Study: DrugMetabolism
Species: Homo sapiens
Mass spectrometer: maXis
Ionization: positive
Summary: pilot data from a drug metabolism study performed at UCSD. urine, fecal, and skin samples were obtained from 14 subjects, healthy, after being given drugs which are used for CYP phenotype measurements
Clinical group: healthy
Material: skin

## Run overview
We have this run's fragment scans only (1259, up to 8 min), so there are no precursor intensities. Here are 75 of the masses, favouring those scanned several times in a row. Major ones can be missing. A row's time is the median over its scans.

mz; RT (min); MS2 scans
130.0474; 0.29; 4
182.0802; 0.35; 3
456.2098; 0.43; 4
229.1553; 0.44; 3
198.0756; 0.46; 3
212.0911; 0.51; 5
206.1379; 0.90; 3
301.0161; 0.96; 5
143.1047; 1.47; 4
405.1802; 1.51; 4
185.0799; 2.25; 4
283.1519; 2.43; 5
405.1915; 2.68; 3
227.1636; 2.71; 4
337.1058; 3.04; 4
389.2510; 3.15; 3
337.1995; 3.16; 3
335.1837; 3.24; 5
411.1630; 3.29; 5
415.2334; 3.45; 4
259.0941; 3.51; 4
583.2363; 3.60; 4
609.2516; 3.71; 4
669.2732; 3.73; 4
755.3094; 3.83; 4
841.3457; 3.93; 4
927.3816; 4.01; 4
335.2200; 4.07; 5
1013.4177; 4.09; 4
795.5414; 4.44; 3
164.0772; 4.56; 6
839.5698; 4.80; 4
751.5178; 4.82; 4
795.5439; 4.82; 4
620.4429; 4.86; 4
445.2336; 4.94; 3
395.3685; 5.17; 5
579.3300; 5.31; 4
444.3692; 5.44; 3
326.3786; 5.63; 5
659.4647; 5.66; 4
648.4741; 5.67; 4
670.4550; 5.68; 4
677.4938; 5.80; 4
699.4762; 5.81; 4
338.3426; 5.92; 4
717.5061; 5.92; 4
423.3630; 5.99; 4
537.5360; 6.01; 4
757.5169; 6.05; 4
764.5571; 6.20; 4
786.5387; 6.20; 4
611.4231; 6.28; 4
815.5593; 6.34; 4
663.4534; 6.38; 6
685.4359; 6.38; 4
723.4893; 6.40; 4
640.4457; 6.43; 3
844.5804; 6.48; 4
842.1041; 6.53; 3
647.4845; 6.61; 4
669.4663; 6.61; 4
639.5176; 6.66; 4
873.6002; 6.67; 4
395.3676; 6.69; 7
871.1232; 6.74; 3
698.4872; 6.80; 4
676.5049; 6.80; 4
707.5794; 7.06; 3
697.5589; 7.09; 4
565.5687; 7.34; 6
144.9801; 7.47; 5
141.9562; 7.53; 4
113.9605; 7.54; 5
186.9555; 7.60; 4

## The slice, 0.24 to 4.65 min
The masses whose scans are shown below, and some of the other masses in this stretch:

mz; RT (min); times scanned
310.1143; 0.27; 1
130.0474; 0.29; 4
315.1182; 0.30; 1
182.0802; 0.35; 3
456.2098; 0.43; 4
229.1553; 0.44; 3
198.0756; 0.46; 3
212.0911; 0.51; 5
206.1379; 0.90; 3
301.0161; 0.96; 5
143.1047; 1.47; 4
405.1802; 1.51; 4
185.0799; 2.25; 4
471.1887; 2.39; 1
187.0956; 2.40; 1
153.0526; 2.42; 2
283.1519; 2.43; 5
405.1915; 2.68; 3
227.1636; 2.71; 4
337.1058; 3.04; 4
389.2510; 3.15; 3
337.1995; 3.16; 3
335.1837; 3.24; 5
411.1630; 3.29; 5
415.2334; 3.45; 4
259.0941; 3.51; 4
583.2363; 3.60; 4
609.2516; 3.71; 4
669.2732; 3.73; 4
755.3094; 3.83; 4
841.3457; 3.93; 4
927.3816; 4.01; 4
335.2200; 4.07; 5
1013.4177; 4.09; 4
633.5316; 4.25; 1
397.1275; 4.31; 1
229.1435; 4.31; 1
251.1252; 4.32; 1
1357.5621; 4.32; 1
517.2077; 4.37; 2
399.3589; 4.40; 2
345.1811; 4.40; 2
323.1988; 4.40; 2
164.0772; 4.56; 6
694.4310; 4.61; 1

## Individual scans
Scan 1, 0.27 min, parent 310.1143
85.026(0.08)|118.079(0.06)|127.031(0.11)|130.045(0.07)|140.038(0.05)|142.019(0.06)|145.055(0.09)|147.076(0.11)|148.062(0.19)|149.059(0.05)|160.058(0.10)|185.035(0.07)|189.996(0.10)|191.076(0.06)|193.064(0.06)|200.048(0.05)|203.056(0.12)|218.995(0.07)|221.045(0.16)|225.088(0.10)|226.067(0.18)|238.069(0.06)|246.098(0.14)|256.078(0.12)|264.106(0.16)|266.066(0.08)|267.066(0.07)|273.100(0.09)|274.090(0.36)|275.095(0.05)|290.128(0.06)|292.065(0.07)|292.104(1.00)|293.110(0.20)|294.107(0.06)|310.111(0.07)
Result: Neutral losses: H2O to 292.104, 2 H2O to 274.090, CH2O2 to 264.106, C6H10O5 to 148.062. No formula scored well. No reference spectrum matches.

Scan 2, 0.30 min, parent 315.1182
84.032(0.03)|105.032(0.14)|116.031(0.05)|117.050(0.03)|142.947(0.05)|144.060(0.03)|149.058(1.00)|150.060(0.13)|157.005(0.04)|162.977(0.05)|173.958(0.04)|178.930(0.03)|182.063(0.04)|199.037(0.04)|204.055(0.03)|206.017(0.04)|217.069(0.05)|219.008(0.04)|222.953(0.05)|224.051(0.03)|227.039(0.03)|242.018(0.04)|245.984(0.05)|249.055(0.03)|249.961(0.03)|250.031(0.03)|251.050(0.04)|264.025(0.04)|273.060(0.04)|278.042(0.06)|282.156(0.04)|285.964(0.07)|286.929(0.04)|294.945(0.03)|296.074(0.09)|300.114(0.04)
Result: Ion formula probably C13H19N2O7+. This ion alone may not settle the call. (p = 0.69).
Peak assignments: 217.069 C9H13O6+; 149.058 C9H9O2+; 105.032 C7H5O+

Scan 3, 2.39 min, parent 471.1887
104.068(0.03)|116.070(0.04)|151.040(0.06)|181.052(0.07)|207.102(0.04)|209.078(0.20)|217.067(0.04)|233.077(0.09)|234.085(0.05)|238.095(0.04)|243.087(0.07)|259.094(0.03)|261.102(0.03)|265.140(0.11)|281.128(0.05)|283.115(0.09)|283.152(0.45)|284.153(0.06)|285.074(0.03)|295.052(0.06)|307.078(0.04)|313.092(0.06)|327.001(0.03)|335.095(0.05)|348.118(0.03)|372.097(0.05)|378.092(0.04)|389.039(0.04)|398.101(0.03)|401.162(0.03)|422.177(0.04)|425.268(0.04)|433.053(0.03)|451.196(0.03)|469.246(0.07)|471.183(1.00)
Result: Fragments with one fitting formula: 116.070 C5H10NO2+, 104.068 C4H10NO2+. No formula scored well. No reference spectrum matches.

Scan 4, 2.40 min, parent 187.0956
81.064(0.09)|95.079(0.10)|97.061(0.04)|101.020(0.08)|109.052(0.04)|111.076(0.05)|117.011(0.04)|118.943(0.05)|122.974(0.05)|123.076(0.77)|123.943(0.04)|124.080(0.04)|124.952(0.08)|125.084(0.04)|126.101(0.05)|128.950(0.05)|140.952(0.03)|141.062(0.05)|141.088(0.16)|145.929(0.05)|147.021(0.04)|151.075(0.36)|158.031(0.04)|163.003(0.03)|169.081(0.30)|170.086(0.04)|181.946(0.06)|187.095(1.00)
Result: The ion is C9H15O4+. A better scan would help confirm this.

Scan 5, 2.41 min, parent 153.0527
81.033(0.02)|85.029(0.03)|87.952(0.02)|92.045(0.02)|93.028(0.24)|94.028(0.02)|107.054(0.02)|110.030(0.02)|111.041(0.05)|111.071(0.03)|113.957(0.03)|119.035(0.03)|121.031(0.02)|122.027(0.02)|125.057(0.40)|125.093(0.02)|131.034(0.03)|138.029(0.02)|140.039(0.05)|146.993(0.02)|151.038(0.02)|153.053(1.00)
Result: Ion formula probably C8H9O3+. A better scan would help confirm this.

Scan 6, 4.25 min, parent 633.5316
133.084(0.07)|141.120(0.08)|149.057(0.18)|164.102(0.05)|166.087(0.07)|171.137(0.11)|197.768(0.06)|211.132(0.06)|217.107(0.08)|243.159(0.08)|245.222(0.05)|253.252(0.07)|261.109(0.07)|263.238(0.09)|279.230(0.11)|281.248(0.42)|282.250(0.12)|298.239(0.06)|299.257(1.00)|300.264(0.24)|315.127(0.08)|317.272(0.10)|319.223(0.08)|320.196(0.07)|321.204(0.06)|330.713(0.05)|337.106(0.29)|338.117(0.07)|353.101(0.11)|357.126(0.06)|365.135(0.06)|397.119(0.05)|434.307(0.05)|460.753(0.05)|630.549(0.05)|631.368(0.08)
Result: The ion is C36H73O8+. A better scan would help confirm this. (p = 0.95).
Peak assignments: 321.204 C19H29O4+; 319.223 C20H31O3+; 299.257 C18H35O3+; 281.248 C18H33O2+; 279.230 C18H31O2+; 263.238 C18H31O+; 253.252 C17H33O+; 243.159 C13H23O4+; 217.107 C10H17O5+; 211.132 C12H19O3+; 171.137 C10H19O2+

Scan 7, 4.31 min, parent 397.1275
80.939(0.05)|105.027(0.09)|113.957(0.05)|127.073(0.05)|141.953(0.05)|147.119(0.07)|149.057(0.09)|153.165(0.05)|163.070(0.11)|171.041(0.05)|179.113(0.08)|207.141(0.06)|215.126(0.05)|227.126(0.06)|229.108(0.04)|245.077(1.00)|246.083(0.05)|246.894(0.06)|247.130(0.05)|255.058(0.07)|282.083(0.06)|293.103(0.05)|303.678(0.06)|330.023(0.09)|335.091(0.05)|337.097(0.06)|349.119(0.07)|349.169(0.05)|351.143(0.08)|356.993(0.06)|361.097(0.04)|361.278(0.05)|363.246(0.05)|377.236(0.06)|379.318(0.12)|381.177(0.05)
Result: Ion formula probably C20H22NaO7+. A better scan would help confirm this. (p = 0.76).
Peak assignments: 293.103 C15H17O6+; 229.108 C11H17O5+; 171.041 C9H8NaO2+; 149.057 C7H10NaO2+; 127.073 C5H12NaO2+

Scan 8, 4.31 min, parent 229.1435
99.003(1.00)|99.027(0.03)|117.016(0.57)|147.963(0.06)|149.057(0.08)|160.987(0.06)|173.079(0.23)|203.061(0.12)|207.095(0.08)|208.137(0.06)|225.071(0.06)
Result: The ion is C12H21O4+. A better scan would help confirm this. Much of the strong signal is not assigned to this ion.

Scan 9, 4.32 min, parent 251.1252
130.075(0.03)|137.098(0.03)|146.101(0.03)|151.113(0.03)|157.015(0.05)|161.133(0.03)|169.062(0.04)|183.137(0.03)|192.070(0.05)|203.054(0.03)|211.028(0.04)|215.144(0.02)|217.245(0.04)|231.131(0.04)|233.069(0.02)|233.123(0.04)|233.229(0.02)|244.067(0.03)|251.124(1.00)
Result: Ion formula probably C12H20NaO4+. A better scan would help confirm this.

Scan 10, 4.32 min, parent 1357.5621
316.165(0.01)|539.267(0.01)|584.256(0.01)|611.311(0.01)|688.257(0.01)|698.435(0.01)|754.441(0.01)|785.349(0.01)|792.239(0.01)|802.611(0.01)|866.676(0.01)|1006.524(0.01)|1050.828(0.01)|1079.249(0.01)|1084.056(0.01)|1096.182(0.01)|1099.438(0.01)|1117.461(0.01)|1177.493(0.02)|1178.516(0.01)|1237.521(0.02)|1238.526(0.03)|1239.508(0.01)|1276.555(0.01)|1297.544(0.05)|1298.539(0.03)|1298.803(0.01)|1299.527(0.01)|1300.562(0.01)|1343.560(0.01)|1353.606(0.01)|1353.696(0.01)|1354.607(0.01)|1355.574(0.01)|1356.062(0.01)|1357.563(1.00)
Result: Neutral losses: C2H4O2 to 1297.544, C6H12O6 to 1177.493. No formula scored well. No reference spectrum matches.

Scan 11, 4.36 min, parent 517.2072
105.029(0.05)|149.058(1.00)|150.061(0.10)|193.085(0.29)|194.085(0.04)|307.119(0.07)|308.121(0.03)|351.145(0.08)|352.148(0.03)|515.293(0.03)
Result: Ion formula probably C27H33O10+. (p = 0.90). Class: Benzene and substituted derivatives.
Peak assignments: 351.145 C18H23O7+; 307.119 C16H19O6+; 193.085 C11H13O3+; 149.058 C9H9O2+
Candidates for C27H32O10 [M+H]+, with the chance of each: O=C(CCCC(=O)OCCOCCOC(=O)c1ccccc1)OCCOCCOC(=O)c1ccccc1 (in silico): 15%; CC(C)(C(=O)OCCOCCOC(=O)c1ccccc1)C(=O)OCCOCCOC(=O)c1ccccc1 (in silico): 3%; other: 82%

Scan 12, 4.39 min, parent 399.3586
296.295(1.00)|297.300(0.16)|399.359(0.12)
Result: Likely pendecamaine, CCCCCCCCCCCCCCCC(=O)NCCC[N+](C)(C)CC(=O)[O-] or a close isomer (C23H46N2O3, [M+H]+). (p = 0.80). Class: Carboxylic acids and derivatives.
Peak assignments: 399.359 precursor; 296.295 C19H38NO+

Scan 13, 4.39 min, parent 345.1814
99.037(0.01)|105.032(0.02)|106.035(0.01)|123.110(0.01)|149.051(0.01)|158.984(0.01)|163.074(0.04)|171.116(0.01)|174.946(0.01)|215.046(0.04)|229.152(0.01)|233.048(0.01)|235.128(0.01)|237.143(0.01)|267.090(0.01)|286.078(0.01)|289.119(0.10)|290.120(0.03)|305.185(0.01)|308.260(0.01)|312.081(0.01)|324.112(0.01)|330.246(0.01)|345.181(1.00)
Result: Likely formula C19H24N2O4 ([M+H]+, ion C19H25N2O4+). A better scan would help confirm this. (p = 0.73).
Peak assignments: 345.181 precursor; 289.119 C15H17N2O4+; 229.152 C11H21N2O3+; 215.046 C11H7N2O3+; 171.116 C13H15+; 163.074 C10H11O2+; 105.032 C7H5O+

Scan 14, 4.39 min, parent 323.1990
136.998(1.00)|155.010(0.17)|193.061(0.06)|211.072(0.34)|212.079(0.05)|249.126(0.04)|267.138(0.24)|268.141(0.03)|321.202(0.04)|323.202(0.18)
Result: Likely butyl 3-dibutoxyphosphorylpropanoate, CCCCOC(=O)CCP(=O)(OCCCC)OCCCC (C15H31O5P, [M+H]+). (p = 0.72). Class: Organic phosphonic acids and derivatives.
Peak assignments: 211.072 C7H16O5P+; 193.061 C7H14O4P+; 155.010 C3H8O5P+; 136.998 C3H6O4P+
Candidates for C15H31O5P [M+H]+, with the chance of each: butyl 3-dibutoxyphosphorylpropanoate, CCCCOC(=O)CCP(=O)(OCCCC)OCCCC: 72%; other: 28%

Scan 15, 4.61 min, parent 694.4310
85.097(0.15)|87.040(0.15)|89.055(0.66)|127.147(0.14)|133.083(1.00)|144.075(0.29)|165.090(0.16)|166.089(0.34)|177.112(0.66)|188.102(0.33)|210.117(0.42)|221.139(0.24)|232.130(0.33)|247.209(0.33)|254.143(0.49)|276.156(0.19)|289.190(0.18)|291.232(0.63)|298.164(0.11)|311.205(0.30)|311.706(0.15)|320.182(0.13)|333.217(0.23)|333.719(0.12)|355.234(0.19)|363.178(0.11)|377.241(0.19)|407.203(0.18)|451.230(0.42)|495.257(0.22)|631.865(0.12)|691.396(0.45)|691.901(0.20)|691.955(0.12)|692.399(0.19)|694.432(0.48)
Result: Fragments with one fitting formula: 144.075 C5H10N3O2+, 127.147 C9H19+. No formula scored well. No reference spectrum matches.

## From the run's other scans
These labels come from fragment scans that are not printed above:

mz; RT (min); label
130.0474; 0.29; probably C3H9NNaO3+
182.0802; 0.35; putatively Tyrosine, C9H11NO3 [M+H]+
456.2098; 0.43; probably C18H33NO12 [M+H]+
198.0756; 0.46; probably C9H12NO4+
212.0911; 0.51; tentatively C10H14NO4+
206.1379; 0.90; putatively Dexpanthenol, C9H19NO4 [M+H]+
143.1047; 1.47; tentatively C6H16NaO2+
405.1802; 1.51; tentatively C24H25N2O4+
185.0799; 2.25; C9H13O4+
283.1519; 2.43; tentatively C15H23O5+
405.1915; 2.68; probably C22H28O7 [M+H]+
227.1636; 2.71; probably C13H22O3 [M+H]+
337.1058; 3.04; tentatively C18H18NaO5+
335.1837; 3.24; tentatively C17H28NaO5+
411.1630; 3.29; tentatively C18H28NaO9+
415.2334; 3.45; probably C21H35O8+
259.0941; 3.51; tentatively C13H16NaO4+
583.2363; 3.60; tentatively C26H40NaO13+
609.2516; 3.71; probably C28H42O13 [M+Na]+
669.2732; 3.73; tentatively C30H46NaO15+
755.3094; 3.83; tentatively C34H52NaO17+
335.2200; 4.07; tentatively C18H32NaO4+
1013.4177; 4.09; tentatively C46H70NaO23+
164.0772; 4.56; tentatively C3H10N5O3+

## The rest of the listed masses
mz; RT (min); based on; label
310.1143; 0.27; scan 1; unknown
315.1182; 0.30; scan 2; tentatively C13H19N2O7+
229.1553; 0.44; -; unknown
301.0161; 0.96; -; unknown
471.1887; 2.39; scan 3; unknown
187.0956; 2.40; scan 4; probably C9H15O4+
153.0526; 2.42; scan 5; tentatively C8H9O3+
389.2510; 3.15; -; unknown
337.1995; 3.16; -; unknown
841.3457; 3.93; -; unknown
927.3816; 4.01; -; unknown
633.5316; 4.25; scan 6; probably C36H73O8+
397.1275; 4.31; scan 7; tentatively C20H22NaO7+
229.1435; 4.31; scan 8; probably C12H21O4+ (the spectrum may be mixed)
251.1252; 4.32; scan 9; tentatively C12H20NaO4+
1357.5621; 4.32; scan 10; unknown
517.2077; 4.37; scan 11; tentatively C27H33O10+
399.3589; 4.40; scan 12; likely pendecamaine or an isomer, C23H46N2O3 [M+H]+, usually a lab contaminant
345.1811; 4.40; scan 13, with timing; probably C19H24N2O4 [M+H]+, though it may just be [M+Na]+ of the molecule that gives 323.1988 (likely butyl 3-dibutoxyphosphorylpropanoate), usually a lab contaminant
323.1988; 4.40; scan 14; likely butyl 3-dibutoxyphosphorylpropanoate, C15H31O5P [M+H]+, usually a lab contaminant
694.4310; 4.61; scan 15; unknown